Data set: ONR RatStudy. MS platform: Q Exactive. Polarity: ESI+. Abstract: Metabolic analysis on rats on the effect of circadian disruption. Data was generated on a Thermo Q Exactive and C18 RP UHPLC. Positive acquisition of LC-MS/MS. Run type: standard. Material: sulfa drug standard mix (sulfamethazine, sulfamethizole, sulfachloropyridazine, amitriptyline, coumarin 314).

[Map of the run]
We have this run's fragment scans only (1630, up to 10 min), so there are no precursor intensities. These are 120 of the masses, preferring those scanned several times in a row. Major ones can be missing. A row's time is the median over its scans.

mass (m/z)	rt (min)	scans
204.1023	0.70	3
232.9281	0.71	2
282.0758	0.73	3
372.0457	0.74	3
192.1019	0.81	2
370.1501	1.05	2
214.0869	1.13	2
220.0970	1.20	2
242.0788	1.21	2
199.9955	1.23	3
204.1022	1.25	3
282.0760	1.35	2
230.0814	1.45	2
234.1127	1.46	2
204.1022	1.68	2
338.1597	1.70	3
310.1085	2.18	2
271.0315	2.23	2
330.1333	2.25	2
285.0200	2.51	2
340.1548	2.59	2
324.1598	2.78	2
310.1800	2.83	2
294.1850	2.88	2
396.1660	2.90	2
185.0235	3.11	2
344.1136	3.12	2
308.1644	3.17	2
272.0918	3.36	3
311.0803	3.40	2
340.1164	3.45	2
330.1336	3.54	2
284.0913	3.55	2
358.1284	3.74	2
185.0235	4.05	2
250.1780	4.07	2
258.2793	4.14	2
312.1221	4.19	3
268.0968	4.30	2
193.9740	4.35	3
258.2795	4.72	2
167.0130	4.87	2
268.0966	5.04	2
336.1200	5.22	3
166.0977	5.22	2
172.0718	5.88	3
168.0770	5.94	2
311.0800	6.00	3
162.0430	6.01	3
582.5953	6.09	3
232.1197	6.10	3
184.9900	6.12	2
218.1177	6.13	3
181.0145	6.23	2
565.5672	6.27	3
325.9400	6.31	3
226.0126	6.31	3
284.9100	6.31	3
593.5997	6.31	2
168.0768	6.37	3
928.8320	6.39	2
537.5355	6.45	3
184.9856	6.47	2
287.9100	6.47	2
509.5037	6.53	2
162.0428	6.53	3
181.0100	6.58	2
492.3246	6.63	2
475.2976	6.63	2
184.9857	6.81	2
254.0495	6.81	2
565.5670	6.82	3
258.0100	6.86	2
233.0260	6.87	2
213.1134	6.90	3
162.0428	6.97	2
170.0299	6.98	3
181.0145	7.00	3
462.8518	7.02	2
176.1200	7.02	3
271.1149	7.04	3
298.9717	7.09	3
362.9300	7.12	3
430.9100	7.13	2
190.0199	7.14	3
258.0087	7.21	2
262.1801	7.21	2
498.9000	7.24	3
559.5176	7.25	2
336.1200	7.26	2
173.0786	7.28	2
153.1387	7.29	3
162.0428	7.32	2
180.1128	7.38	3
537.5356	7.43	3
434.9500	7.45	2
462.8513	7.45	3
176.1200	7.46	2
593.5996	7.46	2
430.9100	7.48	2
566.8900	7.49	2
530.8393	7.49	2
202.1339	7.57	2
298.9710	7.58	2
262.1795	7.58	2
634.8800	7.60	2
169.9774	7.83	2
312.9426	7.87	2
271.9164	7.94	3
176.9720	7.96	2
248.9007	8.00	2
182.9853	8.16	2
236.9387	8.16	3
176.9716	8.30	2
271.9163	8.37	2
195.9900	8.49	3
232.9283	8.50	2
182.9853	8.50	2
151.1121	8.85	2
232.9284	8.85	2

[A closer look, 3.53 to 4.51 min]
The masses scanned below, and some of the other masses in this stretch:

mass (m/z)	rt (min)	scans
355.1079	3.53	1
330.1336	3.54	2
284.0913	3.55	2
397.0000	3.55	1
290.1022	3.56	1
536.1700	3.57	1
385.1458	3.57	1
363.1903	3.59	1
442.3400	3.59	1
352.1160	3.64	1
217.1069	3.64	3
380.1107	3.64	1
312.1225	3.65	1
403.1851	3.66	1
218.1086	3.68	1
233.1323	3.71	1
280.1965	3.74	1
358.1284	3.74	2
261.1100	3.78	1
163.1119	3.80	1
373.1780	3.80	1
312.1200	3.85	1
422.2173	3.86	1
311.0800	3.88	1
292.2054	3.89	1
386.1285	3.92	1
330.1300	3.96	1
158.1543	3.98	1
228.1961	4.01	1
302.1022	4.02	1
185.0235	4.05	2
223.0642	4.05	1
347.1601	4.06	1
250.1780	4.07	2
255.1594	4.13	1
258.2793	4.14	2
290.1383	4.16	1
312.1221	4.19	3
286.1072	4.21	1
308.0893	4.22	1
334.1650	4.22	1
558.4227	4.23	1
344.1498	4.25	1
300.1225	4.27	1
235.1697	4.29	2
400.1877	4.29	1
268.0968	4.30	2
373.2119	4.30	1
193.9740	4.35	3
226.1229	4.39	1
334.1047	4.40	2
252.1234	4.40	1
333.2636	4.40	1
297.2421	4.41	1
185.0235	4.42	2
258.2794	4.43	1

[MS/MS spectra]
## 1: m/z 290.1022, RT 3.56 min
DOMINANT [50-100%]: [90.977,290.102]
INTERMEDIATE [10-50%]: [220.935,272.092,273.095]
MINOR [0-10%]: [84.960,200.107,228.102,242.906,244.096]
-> Ion formula probably C15H16NO5+. Another ion of the same compound would help confirm this.

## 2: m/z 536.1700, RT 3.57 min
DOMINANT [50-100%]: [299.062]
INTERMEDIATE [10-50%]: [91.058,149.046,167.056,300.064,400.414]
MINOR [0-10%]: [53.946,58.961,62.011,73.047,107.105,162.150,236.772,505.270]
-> Reads as siloxane background ion.

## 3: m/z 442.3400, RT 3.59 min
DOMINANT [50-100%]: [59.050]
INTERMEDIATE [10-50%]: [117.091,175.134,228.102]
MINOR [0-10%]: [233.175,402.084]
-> [M+NH4]+ of C21H44O8, probably PPG (7), CC(O)COC(C)COC(C)COC(C)COC(C)COC(C)COC(C)CO. Class: Organooxygen compounds.
Peaks: 233.175 C12H25O4+; 175.134 C9H19O3+; 117.091 C6H13O2+; 59.050 C3H7O+
Candidates for C21H44O8 [M+NH4]+, with the chance of each: PPG (7), CC(O)COC(C)COC(C)COC(C)COC(C)COC(C)COC(C)CO (84%); CC(O)COCC(C)OCC(C)OCC(C)OCC(C)OCC(C)OCC(C)O (3%); not listed (13%)

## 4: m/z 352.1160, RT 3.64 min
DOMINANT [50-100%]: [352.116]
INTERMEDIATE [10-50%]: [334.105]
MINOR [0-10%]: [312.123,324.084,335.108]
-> Ion C18H19NNaO5+, likely [M+Na]+ of C18H19NO5; structure open.
Peaks: 352.116 C18H19NNaO5+ (precursor); 334.105 C18H17NNaO4+ (H2O lost); 324.084 C16H15NNaO5+ (C2H4 lost)

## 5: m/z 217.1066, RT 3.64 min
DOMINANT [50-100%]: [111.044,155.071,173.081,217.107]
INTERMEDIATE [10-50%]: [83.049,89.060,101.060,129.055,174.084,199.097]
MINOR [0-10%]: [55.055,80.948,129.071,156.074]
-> [M+H]+ of C10H16O5; a weak lead is Lactone G (AA-DEG), O=C1CCCCC(=O)OCCOCCO1 or something close to it.
Peaks: 217.107 C10H17O5+ (precursor); 199.097 C10H15O4+ (H2O lost); 173.081 C8H13O4+ (C2H4O lost); 155.071 C8H11O3+ (C2H6O2 lost); 129.055 C6H9O3+ (C4H8O2 lost); 111.044 C6H7O2+; 101.060 C5H9O2+; 89.060 C4H9O2+; 83.049 C5H7O+; 55.055 C4H7+
Candidates for C10H16O5 [M+H]+, with the chance of each: Lactone G (AA-DEG), O=C1CCCCC(=O)OCCOCCO1 (49%); not listed (51%)

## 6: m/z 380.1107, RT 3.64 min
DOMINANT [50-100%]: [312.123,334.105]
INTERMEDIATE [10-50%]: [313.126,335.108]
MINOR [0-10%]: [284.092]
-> Ion C19H19NNaO6+, likely [M+Na]+ of C19H19NO6; structure open. Another ion of the same compound would help confirm this.
Peaks: 334.105 C18H17NNaO4+ (CH2O2 lost)

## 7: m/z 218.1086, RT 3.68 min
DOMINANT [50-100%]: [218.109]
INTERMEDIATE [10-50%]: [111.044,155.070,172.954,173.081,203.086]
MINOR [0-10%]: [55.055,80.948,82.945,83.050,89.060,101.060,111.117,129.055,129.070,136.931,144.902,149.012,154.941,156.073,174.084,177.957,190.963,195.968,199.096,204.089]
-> Not annotated.

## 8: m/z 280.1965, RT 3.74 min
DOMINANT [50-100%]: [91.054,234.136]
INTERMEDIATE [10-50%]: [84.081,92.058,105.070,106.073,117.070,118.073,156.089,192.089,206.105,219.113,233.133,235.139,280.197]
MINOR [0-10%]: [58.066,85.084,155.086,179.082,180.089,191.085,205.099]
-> Ion formula probably C20H24N+. What was isolated is the M+2 isotope of that ion.

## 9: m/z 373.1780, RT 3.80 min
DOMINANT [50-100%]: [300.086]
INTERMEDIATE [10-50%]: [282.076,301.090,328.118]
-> Ion formula probably C20H30KO4+. Another ion of the same compound would help confirm this. Much of the strong signal is not assigned to this ion.

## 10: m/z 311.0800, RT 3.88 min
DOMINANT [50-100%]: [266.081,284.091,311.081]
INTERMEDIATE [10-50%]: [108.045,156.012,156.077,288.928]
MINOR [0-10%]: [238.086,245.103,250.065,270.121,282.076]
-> Composition C12H15N4O4S+; not identified further.

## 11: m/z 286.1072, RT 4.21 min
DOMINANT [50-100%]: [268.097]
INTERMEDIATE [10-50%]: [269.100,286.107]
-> [M+H]+ of C16H15NO4, probably Coumarin 343, O=C(O)c1cc2cc3c4c(c2oc1=O)CCCN4CCC3. Class: Coumarins and derivatives.
Peaks: 286.107 C16H16NO4+ (precursor); 268.097 C16H14NO3+ (H2O lost)
Candidates for C16H15NO4 [M+H]+, with the chance of each: Coumarin 343, O=C(O)c1cc2cc3c4c(c2oc1=O)CCCN4CCC3 (81%); not listed (19%)

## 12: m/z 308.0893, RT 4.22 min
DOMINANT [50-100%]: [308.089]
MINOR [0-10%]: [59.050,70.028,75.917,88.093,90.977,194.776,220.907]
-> Comes out with scan 11, and the two masses fit one molecule, C16H15NO4, as [M+H]+ there and [M+Na]+ here. The ion is then C16H15NNaO4+.

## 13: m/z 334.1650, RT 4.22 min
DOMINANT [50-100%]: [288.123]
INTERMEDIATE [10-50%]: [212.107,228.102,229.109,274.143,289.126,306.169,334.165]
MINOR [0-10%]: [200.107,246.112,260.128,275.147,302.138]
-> Ion C18H24NO5+, likely [M+H]+ of C18H23NO5; structure open.
Peaks: 334.165 C18H24NO5+ (precursor); 306.169 C17H24NO4+ (CO lost); 302.138 C17H20NO4+ (CH4O lost); 288.123 C16H18NO4+ (C2H6O lost); 274.143 C16H20NO3+ (C2H4O2 lost); 260.128 C15H18NO3+ (C3H6O2 lost); 246.112 C14H16NO3+ (C4H8O2 lost); 228.102 C14H14NO2+; 212.107 C14H14NO+; 200.107 C13H14NO+

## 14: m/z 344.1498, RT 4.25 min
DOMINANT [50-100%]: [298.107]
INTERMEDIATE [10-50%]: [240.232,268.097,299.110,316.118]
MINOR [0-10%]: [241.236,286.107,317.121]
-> Ion C19H22NO5+, likely [M+H]+ of C19H21NO5; structure open.
Peaks: 316.118 C17H18NO5+ (C2H4 lost); 298.107 C17H16NO4+ (C2H6O lost); 286.107 C16H16NO4+ (C3H6O lost); 268.097 C16H14NO3+ (C3H8O2 lost)

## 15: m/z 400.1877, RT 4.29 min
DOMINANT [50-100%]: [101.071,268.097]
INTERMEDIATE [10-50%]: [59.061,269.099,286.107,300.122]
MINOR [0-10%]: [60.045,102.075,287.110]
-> Tentative formulas, best first: C21H26N3O5+, score 0.51. If right, neutral C21H25N3O5, [M+H]+. Assuming C21H26N3O5+: fragment formulas: 300.122 C17H18NO4+, 286.107 C16H16NO4+, 268.097 C16H14NO3+, 101.071 C4H9N2O+, 60.045 C2H6NO+, 59.061 C2H7N2+.

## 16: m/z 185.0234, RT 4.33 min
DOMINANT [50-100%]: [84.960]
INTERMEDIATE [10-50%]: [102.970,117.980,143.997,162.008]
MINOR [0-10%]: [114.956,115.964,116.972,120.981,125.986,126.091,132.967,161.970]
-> Reads as inorganic or metal-containing ion.

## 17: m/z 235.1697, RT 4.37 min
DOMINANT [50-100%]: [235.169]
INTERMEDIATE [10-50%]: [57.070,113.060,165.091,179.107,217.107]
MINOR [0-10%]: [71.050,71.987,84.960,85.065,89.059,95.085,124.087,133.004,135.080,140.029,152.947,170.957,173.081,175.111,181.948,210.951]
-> [M+H]+ of C15H22O2, probably 3,5-Ditert-butyl-4-hydroxybenzaldehyde, CC(C)(C)c1cc(C=O)cc(C(C)(C)C)c1O.
Peaks: 235.169 C15H23O2+ (precursor); 179.107 C11H15O2+ (C4H8 lost); 175.111 C12H15O+ (C3H8O lost); 165.091 C10H13O2+ (C5H10 lost); 135.080 C9H11O+; 113.060 C6H9O2+; 95.085 C7H11+; 85.065 C5H9O+; 71.050 C4H7O+; 57.070 C4H9+
Candidates for C15H22O2 [M+H]+, with the chance of each: 3,5-Ditert-butyl-4-hydroxybenzaldehyde, CC(C)(C)c1cc(C=O)cc(C(C)(C)C)c1O (73%); 3,5-Di-tert-butylsalicylaldehyde, CC(C)(C)c1cc(C=O)c(O)c(C(C)(C)C)c1 (10%); not listed (17%)

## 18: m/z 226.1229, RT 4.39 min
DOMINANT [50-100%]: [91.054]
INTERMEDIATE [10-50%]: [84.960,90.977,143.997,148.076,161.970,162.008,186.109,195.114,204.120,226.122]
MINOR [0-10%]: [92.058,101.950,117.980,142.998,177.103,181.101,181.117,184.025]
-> Ion C15H16NO+, likely [M+H]+ of C15H15NO; structure open. Much of the strong signal is not assigned to this ion.

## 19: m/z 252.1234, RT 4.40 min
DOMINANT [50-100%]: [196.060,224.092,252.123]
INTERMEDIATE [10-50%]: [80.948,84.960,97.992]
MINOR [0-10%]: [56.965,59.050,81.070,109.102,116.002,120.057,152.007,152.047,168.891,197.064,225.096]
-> [M+H]+ of C13H17NO4; best candidate, uncertain: CCOC(=O)c1cc(C(=O)OCC)c(C)nc1C.
Peaks: 252.123 C13H18NO4+ (precursor); 224.092 C11H14NO4+ (C2H4 lost); 196.060 C9H10NO4+ (C4H8 lost); 109.102 C8H13+; 81.070 C6H9+; 59.050 C3H7O+
Candidates for C13H17NO4 [M+H]+, with the chance of each: CCOC(=O)c1cc(C(=O)OCC)c(C)nc1C (65%); not listed (35%)

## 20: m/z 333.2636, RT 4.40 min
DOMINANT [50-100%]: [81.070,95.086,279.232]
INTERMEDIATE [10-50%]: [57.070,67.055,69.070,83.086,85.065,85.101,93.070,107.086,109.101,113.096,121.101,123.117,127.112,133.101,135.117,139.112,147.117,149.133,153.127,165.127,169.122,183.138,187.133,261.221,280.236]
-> Ion C18H37O5+, likely [M+H]+ of C18H36O5; structure open. Class: Fatty Acyls.
Peaks: 279.232 C18H31O2+ (3 H2O lost); 261.221 C18H29O+; 187.133 C10H19O3+; 183.138 C11H19O2+; 169.122 C10H17O2+; 165.127 C11H17O+; 153.127 C10H17O+; 149.133 C11H17+; 147.117 C11H15+; 139.112 C9H15O+; 135.117 C10H15+; 133.101 C10H13+; 127.112 C8H15O+; 123.117 C9H15+; 121.101 C9H13+; 113.096 C7H13O+; 109.101 C8H13+; 107.086 C8H11+; 95.086 C7H11+; 93.070 C7H9+; 85.101 C6H13+; 85.065 C5H9O+; 83.086 C6H11+; 81.070 C6H9+; 69.070 C5H9+; 67.055 C5H7+; 57.070 C4H9+
Candidates for C18H36O5 [M+H]+, with the chance of each: 9,11,12-trihydroxyoctadecanoic acid, CCCCCCC(O)C(O)CC(O)CCCCCCCC(=O)O (9%); 10,11,12-trihydroxyoctadecanoic acid, CCCCCCC(O)C(O)C(O)CCCCCCCCC(=O)O (6%); 9,10,12-trihydroxyoctadecanoic acid, CCCCCCC(O)CC(O)C(O)CCCCCCCC(=O)O (5%); not listed (80%)

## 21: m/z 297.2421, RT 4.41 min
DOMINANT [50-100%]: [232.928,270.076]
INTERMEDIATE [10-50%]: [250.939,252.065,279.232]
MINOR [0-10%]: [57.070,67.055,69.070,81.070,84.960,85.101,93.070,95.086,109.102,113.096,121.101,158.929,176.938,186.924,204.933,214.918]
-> Composition C18H33O3+; not identified further. Much of the strong signal is not assigned to this ion.

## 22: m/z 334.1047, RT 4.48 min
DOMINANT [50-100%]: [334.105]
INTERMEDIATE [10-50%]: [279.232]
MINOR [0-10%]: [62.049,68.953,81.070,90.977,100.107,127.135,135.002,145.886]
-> Composition C18H17NNaO4+; not identified further. Another ion of the same compound would help confirm this.

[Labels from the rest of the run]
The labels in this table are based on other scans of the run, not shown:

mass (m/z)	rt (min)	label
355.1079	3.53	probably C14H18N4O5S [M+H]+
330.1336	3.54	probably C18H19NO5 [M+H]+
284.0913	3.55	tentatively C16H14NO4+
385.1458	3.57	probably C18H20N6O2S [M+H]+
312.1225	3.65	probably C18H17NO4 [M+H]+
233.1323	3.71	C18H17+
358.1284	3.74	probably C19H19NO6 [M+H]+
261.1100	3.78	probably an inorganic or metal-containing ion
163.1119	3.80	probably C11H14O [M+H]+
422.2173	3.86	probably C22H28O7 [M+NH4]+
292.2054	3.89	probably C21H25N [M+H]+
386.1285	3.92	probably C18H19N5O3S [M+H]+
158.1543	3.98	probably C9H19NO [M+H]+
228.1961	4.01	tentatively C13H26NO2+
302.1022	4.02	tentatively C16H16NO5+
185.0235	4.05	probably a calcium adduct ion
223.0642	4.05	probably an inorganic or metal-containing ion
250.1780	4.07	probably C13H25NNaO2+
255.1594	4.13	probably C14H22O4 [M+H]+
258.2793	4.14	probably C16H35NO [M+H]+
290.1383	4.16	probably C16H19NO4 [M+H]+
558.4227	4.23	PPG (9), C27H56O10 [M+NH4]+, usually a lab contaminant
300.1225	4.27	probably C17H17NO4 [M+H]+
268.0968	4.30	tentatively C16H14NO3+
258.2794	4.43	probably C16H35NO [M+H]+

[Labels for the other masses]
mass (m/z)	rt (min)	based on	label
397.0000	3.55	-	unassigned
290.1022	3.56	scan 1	tentatively C15H16NO5+
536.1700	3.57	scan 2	probably a siloxane background ion
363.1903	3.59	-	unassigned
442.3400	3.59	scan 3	likely PPG (7), C21H44O8 [M+NH4]+, usually a lab contaminant
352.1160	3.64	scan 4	probably C18H19NO5 [M+Na]+
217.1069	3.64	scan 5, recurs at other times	tentatively Lactone G (AA-DEG) or an isomer, C10H16O5 [M+H]+, usually a lab contaminant (perhaps background, or a peak's tail)
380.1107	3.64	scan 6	probably C19H19NO6 [M+Na]+
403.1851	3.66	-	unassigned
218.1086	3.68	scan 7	unassigned
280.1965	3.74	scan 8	perhaps an isotope peak of C20H24N+
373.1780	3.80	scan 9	tentatively C20H30KO4+ (the spectrum may be mixed)
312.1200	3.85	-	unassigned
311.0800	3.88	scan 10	probably C12H15N4O4S+
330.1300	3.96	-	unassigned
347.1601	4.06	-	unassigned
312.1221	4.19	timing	probably [M+Na]+ of the molecule that gives 290.1383 (C16H19NO4)
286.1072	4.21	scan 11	likely Coumarin 343, C16H15NO4 [M+H]+, usually a lab contaminant
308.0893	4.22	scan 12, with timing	probably [M+Na]+ of the molecule that gives 286.1072 (likely Coumarin 343), usually a lab contaminant
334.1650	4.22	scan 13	probably C18H23NO5 [M+H]+
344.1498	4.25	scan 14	probably C19H21NO5 [M+H]+
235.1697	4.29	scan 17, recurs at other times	likely 3,5-Ditert-butyl-4-hydroxybenzaldehyde, C15H22O2 [M+H]+, usually a lab contaminant (perhaps background, or a peak's tail)
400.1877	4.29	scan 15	unassigned
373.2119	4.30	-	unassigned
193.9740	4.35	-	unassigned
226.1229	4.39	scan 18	probably C15H15NO [M+H]+ (the spectrum may be mixed)
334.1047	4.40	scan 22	probably C18H17NNaO4+
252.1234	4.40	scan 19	tentatively CCOC(=O)c1cc(C(=O)OCC)c(C)nc1C, C13H17NO4 [M+H]+
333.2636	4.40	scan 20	probably C18H36O5 [M+H]+
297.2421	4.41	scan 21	probably C18H33O3+ (the spectrum may be mixed)
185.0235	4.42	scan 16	probably an inorganic or metal-containing ion

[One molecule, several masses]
- At 4.16 min, 2 masses probably come from one molecule, C16H19NO4: 290.1383 [M+H]+ and 312.1221 [M+Na]+.
- At 4.21 min, 2 masses probably come from one molecule, likely Coumarin 343 (C16H15NO4), usually a lab contaminant: 286.1072 [M+H]+ and 308.0893 [M+Na]+.